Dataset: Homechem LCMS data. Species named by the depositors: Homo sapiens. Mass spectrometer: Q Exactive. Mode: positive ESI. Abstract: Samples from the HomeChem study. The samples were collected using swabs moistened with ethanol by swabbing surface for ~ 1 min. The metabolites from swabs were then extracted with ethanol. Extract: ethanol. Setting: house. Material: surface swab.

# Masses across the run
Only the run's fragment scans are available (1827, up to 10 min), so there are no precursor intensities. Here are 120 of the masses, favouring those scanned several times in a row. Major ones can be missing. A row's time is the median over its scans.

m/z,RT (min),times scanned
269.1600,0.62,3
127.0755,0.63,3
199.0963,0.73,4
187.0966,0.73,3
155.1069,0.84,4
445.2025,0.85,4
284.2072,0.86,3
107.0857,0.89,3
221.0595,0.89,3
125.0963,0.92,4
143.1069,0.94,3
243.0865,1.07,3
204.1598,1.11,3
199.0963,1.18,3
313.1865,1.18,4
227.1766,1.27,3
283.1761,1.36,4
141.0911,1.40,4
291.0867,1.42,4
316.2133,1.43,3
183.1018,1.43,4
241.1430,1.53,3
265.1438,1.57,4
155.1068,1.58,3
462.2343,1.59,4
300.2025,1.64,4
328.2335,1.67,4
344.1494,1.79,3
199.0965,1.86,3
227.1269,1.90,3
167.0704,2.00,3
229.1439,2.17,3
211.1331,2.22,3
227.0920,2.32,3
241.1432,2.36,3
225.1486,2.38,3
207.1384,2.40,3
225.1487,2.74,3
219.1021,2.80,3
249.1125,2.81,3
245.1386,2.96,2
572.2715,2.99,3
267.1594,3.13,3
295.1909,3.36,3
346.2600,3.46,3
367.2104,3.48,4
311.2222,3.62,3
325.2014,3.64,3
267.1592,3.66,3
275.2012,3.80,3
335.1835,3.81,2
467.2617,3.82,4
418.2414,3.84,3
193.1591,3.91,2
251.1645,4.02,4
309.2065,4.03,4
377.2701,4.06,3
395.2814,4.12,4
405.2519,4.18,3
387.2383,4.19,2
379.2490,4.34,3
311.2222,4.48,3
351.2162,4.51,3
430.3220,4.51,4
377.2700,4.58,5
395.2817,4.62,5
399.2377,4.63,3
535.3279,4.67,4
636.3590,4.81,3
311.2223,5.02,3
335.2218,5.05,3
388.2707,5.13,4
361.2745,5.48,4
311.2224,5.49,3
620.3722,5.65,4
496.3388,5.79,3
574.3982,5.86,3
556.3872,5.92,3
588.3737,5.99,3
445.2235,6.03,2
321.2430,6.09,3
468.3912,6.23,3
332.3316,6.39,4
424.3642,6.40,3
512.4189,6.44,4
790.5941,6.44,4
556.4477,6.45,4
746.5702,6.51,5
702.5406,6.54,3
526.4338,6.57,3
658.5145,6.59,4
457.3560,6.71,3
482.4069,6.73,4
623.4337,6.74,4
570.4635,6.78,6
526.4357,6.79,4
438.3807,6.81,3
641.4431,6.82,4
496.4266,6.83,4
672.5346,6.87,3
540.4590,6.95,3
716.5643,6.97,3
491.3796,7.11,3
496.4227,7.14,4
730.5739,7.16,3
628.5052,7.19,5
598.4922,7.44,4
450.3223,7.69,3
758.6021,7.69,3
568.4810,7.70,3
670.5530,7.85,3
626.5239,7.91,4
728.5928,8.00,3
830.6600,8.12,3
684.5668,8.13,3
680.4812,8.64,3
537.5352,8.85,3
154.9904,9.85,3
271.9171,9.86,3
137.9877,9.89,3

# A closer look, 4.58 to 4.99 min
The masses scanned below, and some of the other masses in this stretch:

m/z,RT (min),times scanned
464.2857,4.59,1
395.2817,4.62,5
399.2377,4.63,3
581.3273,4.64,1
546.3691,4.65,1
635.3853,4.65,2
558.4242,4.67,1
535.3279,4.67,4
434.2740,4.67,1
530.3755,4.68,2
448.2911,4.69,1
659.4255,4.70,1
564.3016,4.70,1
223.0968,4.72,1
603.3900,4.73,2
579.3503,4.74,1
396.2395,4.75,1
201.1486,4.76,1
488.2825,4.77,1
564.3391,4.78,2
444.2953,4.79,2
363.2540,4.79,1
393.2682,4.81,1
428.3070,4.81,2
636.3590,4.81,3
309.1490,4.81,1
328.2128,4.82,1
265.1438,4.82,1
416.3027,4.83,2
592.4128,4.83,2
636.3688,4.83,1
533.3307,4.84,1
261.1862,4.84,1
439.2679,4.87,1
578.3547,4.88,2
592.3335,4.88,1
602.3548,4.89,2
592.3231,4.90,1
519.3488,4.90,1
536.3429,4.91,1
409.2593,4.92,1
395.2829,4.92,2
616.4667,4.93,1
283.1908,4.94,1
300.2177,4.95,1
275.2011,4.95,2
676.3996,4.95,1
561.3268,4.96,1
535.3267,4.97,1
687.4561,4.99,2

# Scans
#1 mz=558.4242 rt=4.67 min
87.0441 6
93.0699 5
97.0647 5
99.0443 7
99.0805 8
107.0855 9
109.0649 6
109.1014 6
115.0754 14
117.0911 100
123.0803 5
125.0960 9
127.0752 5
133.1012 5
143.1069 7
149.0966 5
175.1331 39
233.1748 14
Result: [M+NH4]+ of C27H56O10; best candidate, uncertain: PPG (9), CC(O)COC(C)COC(C)COC(C)COC(C)COC(C)COC(C)COC(C)COC(C)CO. Estimated probability 0.62.
Assigned peaks: 233.1748 = C12H25O4+; 175.1331 = C9H19O3+; 149.0966 = C10H13O+; 143.1069 = C8H15O2+; 133.1012 = C10H13+; 127.0752 = C7H11O2+; 123.0803 = C8H11O+; 117.0911 = C6H13O2+; 115.0754 = C6H11O2+; 109.1014 = C8H13+; 109.0649 = C7H9O+; 107.0855 = C8H11+; 99.0805 = C6H11O+; 99.0443 = C5H7O2+; 97.0647 = C6H9O+; 93.0699 = C7H9+; 87.0441 = C4H7O2+
Structure candidates for C27H56O10 [M+NH4]+, most likely first: PPG (9), CC(O)COC(C)COC(C)COC(C)COC(C)COC(C)COC(C)COC(C)COC(C)CO (62%); none of these (38%)

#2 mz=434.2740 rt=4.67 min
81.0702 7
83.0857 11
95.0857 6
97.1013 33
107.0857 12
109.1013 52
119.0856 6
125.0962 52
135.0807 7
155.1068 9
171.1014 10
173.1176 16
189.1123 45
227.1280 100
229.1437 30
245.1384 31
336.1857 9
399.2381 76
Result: Likely formula C21H36O8 ([M+NH4]+, ion C21H40NO8+). Estimated probability 0.98.
Assigned peaks: 399.2381 = C21H35O7+ (loss of H2O + NH3); 245.1384 = C12H21O5+; 229.1437 = C12H21O4+; 227.1280 = C12H19O4+; 189.1123 = C9H17O4+; 173.1176 = C9H17O3+; 171.1014 = C9H15O3+; 155.1068 = C9H15O2+; 135.0807 = C9H11O+; 119.0856 = C9H11+; 109.1013 = C8H13+; 107.0857 = C8H11+; 97.1013 = C7H13+; 95.0857 = C7H11+; 83.0857 = C6H11+; 81.0702 = C6H9+

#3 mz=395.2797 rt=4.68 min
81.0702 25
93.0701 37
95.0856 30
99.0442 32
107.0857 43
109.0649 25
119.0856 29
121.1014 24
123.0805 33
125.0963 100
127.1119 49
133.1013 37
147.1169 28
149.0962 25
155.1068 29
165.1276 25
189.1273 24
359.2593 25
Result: Ion formula probably C23H39O5+. A better scan would help confirm this. Estimated probability 0.89.
Assigned peaks: 359.2593 = C23H35O3+ (loss of 2 H2O); 189.1273 = C13H17O+; 165.1276 = C11H17O+; 155.1068 = C9H15O2+; 149.0962 = C10H13O+; 147.1169 = C11H15+; 133.1013 = C10H13+; 127.1119 = C8H15O+; 123.0805 = C8H11O+; 121.1014 = C9H13+; 119.0856 = C9H11+; 109.0649 = C7H9O+; 107.0857 = C8H11+; 99.0442 = C5H7O2+; 95.0856 = C7H11+; 93.0701 = C7H9+; 81.0702 = C6H9+

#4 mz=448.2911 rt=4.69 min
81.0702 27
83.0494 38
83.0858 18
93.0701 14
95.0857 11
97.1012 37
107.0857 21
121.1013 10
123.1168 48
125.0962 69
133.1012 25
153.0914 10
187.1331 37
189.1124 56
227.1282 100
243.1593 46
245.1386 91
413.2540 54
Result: Ion formula probably C22H42NO8+.
Assigned peaks: 413.2540 = C22H37O7+ (loss of H2O + NH3); 245.1386 = C12H21O5+; 243.1593 = C13H23O4+; 227.1282 = C12H19O4+; 189.1124 = C9H17O4+; 187.1331 = C10H19O3+; 153.0914 = C9H13O2+; 133.1012 = C10H13+; 123.1168 = C9H15+; 121.1013 = C9H13+; 107.0857 = C8H11+; 97.1012 = C7H13+; 95.0857 = C7H11+; 93.0701 = C7H9+; 83.0858 = C6H11+; 83.0494 = C5H7O+; 81.0702 = C6H9+

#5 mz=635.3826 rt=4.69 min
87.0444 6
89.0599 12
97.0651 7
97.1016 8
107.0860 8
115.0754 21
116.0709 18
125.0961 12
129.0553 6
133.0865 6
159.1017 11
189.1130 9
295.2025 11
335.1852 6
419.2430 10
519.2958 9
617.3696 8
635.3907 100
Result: By mass alone: 159.1017 C8H15O3+, 133.0865 C6H13O3+, 129.0553 C6H9O3+, 116.0709 C5H10NO2+, 115.0754 C6H11O2+, 107.0860 C8H11+, 97.1016 C7H13+, 97.0651 C6H9O+, 89.0599 C4H9O2+, 87.0444 C4H7O2+. Often a marker: 133.0865 (polyethylene glycol unit), 89.0599 (polyethylene glycol unit); isomers are possible. No formula scored well. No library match.

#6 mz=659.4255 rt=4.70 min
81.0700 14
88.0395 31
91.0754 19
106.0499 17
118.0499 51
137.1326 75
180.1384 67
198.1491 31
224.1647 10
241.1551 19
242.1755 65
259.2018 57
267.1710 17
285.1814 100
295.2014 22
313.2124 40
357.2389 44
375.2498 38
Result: By mass alone: 137.1326 C10H17+, 118.0499 C4H8NO3+, 106.0499 C3H8NO3+, 91.0754 C4H11O2+, 88.0395 C3H6NO2+, 81.0700 C6H9+. Tentative formulas, best first: C37H59N2O8+ 0.15. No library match.

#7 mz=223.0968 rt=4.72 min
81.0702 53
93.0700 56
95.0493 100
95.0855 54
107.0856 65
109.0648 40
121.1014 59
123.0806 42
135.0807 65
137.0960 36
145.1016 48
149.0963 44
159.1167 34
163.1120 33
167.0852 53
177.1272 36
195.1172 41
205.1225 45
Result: Likely formula C12H14O4 ([M+H]+, ion C12H15O4+). Estimated probability 0.87.
Assigned peaks: 149.0963 = C10H13O+ (loss of C2H2O3); 145.1016 = C11H13+ (loss of CH2O4); 137.0960 = C9H13O+ (loss of C3H2O3); 135.0807 = C9H11O+ (loss of C3H4O3); 123.0806 = C8H11O+; 121.1014 = C9H13+; 109.0648 = C7H9O+; 107.0856 = C8H11+; 95.0855 = C7H11+; 95.0493 = C6H7O+; 93.0700 = C7H9+; 81.0702 = C6H9+

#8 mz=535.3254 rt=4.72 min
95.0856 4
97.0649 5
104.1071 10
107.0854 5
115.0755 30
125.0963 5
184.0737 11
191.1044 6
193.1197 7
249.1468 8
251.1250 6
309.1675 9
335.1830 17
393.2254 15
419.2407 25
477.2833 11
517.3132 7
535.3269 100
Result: Losses from the precursor: H2O to 517.3132. By mass alone: 115.0755 C6H11O2+, 107.0854 C8H11+, 104.1071 C5H14NO+, 97.0649 C6H9O+, 95.0856 C7H11+. Often a marker: 104.1071 (choline); isomers are possible. No formula scored well. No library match.

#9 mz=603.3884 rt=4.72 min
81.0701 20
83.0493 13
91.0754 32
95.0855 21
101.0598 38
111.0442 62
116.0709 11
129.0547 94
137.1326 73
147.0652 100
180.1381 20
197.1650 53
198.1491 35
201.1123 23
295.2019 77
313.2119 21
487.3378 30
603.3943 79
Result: By mass alone: 137.1326 C10H17+, 129.0547 C6H9O3+, 116.0709 C5H10NO2+, 111.0442 C6H7O2+, 101.0598 C5H9O2+, 95.0855 C7H11+, 91.0754 C4H11O2+, 83.0493 C5H7O+, 81.0701 C6H9+. No formula scored well. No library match.

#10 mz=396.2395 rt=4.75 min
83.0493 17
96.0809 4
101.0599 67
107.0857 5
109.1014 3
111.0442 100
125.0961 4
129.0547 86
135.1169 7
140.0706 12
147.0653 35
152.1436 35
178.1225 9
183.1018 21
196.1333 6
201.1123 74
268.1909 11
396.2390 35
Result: Tentative formulas, best first: C21H34NO6+ 0.71. If C21H34NO6+: assigned product ions: 268.1909 C15H26NO3+, 201.1123 C10H17O4+, 196.1333 C11H18NO2+, 183.1018 C10H15O3+, 178.1225 C11H16NO+, 152.1436 C10H18N+, 147.0653 C6H11O4+, 135.1169 C10H15+, 129.0547 C6H9O3+, 111.0442 C6H7O2+, 107.0857 C8H11+, 101.0599 C5H9O2+, 83.0493 C5H7O+. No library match.

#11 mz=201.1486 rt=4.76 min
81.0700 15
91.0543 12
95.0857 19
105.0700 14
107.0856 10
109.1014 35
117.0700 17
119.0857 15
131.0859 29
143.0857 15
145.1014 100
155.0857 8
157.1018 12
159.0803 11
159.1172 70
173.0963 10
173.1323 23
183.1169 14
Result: Ion formula C11H21O3+; adduct and structure open. A better scan would help confirm this.

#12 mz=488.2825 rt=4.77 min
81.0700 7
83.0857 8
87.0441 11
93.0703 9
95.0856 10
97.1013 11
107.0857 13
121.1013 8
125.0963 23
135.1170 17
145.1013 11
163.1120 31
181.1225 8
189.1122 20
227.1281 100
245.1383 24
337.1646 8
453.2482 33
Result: By mass alone: 163.1120 C11H15O+, 145.1013 C11H13+, 135.1170 C10H15+, 121.1013 C9H13+, 107.0857 C8H11+, 97.1013 C7H13+, 95.0856 C7H11+, 93.0703 C7H9+, 87.0441 C4H7O2+, 83.0857 C6H11+, 81.0700 C6H9+. No formula scored well. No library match.

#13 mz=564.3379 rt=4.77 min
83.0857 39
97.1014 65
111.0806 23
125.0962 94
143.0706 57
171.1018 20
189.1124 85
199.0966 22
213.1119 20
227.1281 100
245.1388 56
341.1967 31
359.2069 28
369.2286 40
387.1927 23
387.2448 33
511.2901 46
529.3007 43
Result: Ion formula probably C27H50NO11+.
Assigned peaks: 529.3007 = C27H45O10+ (loss of H2O + NH3); 511.2901 = C27H43O9+ (loss of 2 H2O + NH3); 369.2286 = C20H33O6+; 359.2069 = C18H31O7+; 341.1967 = C18H29O6+; 245.1388 = C12H21O5+; 227.1281 = C12H19O4+; 213.1119 = C11H17O4+; 199.0966 = C10H15O4+; 189.1124 = C9H17O4+; 171.1018 = C9H15O3+; 143.0706 = C7H11O3+; 111.0806 = C7H11O+; 97.1014 = C7H13+; 83.0857 = C6H11+

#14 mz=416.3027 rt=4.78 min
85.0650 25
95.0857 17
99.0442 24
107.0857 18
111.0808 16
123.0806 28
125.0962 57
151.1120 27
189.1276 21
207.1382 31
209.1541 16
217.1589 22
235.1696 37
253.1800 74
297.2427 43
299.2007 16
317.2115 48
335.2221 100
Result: By mass alone: 151.1120 C10H15O+, 123.0806 C8H11O+, 111.0808 C7H11O+, 107.0857 C8H11+, 99.0442 C5H7O2+, 95.0857 C7H11+, 85.0650 C5H9O+. Tentative formulas, best first: C22H42NO6+ 0.34. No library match.

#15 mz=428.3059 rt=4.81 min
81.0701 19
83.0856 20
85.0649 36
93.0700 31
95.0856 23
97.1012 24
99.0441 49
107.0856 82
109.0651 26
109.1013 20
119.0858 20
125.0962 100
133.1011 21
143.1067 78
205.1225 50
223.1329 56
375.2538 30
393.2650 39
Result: By mass alone: 143.1067 C8H15O2+, 133.1011 C10H13+, 119.0858 C9H11+, 109.1013 C8H13+, 109.0651 C7H9O+, 107.0856 C8H11+, 99.0441 C5H7O2+, 97.1012 C7H13+, 95.0856 C7H11+, 93.0700 C7H9+, 85.0649 C5H9O+, 83.0856 C6H11+, 81.0701 C6H9+. No formula scored well. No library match.

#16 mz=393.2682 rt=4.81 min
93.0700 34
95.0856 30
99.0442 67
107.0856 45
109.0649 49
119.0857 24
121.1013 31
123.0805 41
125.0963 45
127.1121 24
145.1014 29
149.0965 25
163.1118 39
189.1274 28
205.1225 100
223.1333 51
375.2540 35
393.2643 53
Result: By mass alone: 163.1118 C11H15O+, 149.0965 C10H13O+, 145.1014 C11H13+, 127.1121 C8H15O+, 123.0805 C8H11O+, 121.1013 C9H13+, 119.0857 C9H11+, 109.0649 C7H9O+, 107.0856 C8H11+, 99.0442 C5H7O2+, 95.0856 C7H11+, 93.0700 C7H9+. Tentative formulas, best first: C20H41O5S+ 0.24. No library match.

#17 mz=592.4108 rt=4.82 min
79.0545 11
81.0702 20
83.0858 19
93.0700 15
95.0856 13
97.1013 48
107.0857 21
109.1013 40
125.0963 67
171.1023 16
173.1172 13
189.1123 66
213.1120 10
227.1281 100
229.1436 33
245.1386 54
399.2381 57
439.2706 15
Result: By mass alone: 171.1023 C9H15O3+, 109.1013 C8H13+, 107.0857 C8H11+, 97.1013 C7H13+, 95.0856 C7H11+, 93.0700 C7H9+, 83.0858 C6H11+, 81.0702 C6H9+, 79.0545 C6H7+. No formula scored well. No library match.

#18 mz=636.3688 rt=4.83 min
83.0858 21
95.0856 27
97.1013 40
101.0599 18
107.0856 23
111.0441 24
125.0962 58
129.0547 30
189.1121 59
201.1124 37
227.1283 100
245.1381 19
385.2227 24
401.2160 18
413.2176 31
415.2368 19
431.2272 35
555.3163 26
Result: By mass alone: 129.0547 C6H9O3+, 111.0441 C6H7O2+, 107.0856 C8H11+, 101.0599 C5H9O2+, 97.1013 C7H13+, 95.0856 C7H11+, 83.0858 C6H11+. No formula scored well. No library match.

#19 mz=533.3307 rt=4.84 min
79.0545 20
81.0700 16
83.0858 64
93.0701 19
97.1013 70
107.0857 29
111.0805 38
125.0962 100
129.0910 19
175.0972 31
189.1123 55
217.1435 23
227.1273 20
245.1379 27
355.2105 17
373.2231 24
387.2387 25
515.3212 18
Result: Ion formula probably C27H49O10+.
Assigned peaks: 515.3212 = C27H47O9+ (loss of H2O); 387.2387 = C20H35O7+; 373.2231 = C19H33O7+; 355.2105 = C19H31O6+; 245.1379 = C12H21O5+; 227.1273 = C12H19O4+; 217.1435 = C11H21O4+; 189.1123 = C9H17O4+; 175.0972 = C8H15O4+; 129.0910 = C7H13O2+; 111.0805 = C7H11O+; 107.0857 = C8H11+; 97.1013 = C7H13+; 93.0701 = C7H9+; 83.0858 = C6H11+; 81.0700 = C6H9+; 79.0545 = C6H7+

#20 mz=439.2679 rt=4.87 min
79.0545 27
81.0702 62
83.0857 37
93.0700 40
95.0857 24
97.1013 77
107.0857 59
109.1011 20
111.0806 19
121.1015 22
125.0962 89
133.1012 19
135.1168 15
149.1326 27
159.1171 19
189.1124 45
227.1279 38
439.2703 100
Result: Ion formula probably C24H39O7+. Estimated probability 0.74.
Assigned peaks: 439.2703 = C24H39O7+ precursor; 227.1279 = C12H19O4+; 189.1124 = C9H17O4+; 159.1171 = C12H15+; 149.1326 = C11H17+; 135.1168 = C10H15+; 133.1012 = C10H13+; 121.1015 = C9H13+; 111.0806 = C7H11O+; 109.1011 = C8H13+; 107.0857 = C8H11+; 97.1013 = C7H13+; 95.0857 = C7H11+; 93.0700 = C7H9+; 83.0857 = C6H11+; 81.0702 = C6H9+; 79.0545 = C6H7+

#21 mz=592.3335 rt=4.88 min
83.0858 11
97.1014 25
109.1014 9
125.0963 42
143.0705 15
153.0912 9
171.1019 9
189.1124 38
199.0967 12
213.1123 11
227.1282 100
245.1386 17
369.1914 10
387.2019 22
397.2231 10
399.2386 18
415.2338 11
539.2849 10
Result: Ion formula probably C28H50NO12+.
Assigned peaks: 539.2849 = C28H43O10+ (loss of 2 H2O + NH3); 415.2338 = C21H35O8+; 399.2386 = C21H35O7+; 397.2231 = C21H33O7+; 387.2019 = C19H31O8+; 369.1914 = C19H29O7+; 245.1386 = C12H21O5+; 227.1282 = C12H19O4+; 213.1123 = C11H17O4+; 199.0967 = C10H15O4+; 189.1124 = C9H17O4+; 171.1019 = C9H15O3+; 153.0912 = C9H13O2+; 143.0705 = C7H11O3+; 109.1014 = C8H13+; 97.1014 = C7H13+; 83.0858 = C6H11+

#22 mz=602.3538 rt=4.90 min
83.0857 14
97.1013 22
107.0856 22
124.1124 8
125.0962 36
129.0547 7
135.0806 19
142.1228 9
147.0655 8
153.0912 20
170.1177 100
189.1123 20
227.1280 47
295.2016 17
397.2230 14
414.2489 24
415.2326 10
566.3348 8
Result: Ion formula probably C30H52NO11+. Estimated probability 0.67.
Assigned peaks: 566.3348 = C30H48NO9+ (loss of 2 H2O); 415.2326 = C21H35O8+; 414.2489 = C21H36NO7+; 397.2230 = C21H33O7+; 227.1280 = C12H19O4+; 189.1123 = C9H17O4+; 170.1177 = C9H16NO2+; 153.0912 = C9H13O2+; 147.0655 = C6H11O4+; 142.1228 = C8H16NO+; 135.0806 = C9H11O+; 129.0547 = C6H9O3+; 124.1124 = C8H14N+; 107.0856 = C8H11+; 97.1013 = C7H13+; 83.0857 = C6H11+

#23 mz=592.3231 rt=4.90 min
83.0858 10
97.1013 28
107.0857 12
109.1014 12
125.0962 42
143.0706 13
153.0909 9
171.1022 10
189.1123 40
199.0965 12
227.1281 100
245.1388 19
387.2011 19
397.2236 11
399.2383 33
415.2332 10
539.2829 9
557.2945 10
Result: By mass alone: 171.1022 C9H15O3+, 143.0706 C7H11O3+, 109.1014 C8H13+, 107.0857 C8H11+, 97.1013 C7H13+, 83.0858 C6H11+. Tentative formulas, best first: C30H46N3O9+ 0.33. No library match.

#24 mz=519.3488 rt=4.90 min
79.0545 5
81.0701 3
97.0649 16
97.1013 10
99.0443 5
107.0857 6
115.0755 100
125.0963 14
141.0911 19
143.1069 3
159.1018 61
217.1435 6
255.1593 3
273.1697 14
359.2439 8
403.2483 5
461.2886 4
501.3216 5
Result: By mass alone: 159.1018 C8H15O3+, 141.0911 C8H13O2+, 115.0755 C6H11O2+, 107.0857 C8H11+, 99.0443 C5H7O2+, 97.1013 C7H13+, 97.0649 C6H9O+. No formula scored well. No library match.

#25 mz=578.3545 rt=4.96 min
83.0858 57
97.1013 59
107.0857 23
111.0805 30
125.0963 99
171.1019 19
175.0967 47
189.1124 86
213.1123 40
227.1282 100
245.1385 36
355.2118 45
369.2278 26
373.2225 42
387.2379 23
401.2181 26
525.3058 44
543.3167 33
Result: Ion formula probably C28H52NO11+.
Assigned peaks: 543.3167 = C28H47O10+ (loss of H2O + NH3); 525.3058 = C28H45O9+ (loss of 2 H2O + NH3); 401.2181 = C20H33O8+; 387.2379 = C20H35O7+; 373.2225 = C19H33O7+; 369.2278 = C20H33O6+; 355.2118 = C19H31O6+; 245.1385 = C12H21O5+; 227.1282 = C12H19O4+; 213.1123 = C11H17O4+; 189.1124 = C9H17O4+; 175.0967 = C8H15O4+; 171.1019 = C9H15O3+; 111.0805 = C7H11O+; 107.0857 = C8H11+; 97.1013 = C7H13+; 83.0858 = C6H11+

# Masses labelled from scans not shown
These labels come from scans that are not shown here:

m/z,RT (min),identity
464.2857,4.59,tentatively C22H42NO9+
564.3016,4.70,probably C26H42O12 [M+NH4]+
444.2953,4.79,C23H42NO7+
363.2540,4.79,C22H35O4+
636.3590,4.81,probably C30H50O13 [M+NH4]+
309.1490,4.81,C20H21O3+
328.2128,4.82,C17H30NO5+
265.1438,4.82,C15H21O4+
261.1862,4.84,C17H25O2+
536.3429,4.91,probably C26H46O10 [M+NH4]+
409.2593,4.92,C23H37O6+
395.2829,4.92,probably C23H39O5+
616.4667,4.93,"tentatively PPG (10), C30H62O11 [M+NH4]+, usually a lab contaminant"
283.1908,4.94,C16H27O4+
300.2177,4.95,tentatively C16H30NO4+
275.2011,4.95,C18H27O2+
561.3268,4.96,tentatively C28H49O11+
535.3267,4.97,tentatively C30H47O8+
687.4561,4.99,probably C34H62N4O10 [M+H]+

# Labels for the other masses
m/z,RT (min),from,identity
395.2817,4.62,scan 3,tentatively C23H39O5+
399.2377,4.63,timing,probably [M+H-H2O]+ of the molecule that gives 434.2740 (C21H36O8)
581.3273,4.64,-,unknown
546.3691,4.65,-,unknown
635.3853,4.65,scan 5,unknown
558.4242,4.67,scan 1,"tentatively PPG (9), C27H56O10 [M+NH4]+, usually a lab contaminant"
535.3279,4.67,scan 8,unknown
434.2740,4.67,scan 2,probably C21H36O8 [M+NH4]+
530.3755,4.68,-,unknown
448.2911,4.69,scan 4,tentatively C22H42NO8+
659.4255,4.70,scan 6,unknown
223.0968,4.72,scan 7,probably C12H14O4 [M+H]+
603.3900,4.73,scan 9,unknown
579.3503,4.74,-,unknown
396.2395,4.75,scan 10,unknown
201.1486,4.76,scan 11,probably C11H21O3+
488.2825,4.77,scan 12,unknown
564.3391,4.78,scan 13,tentatively C27H50NO11+
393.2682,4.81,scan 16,unknown
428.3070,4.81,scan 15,unknown
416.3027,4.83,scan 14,unknown
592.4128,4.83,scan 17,unknown
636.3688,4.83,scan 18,unknown
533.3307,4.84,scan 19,tentatively C27H49O10+
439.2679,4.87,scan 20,tentatively C24H39O7+
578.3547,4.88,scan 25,tentatively C28H52NO11+
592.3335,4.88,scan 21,tentatively C28H50NO12+
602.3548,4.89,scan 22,tentatively C30H52NO11+
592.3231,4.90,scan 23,unknown
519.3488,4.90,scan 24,unknown
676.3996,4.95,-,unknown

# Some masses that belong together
- At 4.67 min, 2 masses probably come from one molecule, C21H36O8: 434.2740 [M+NH4]+ and 399.2377 [M+H-H2O]+.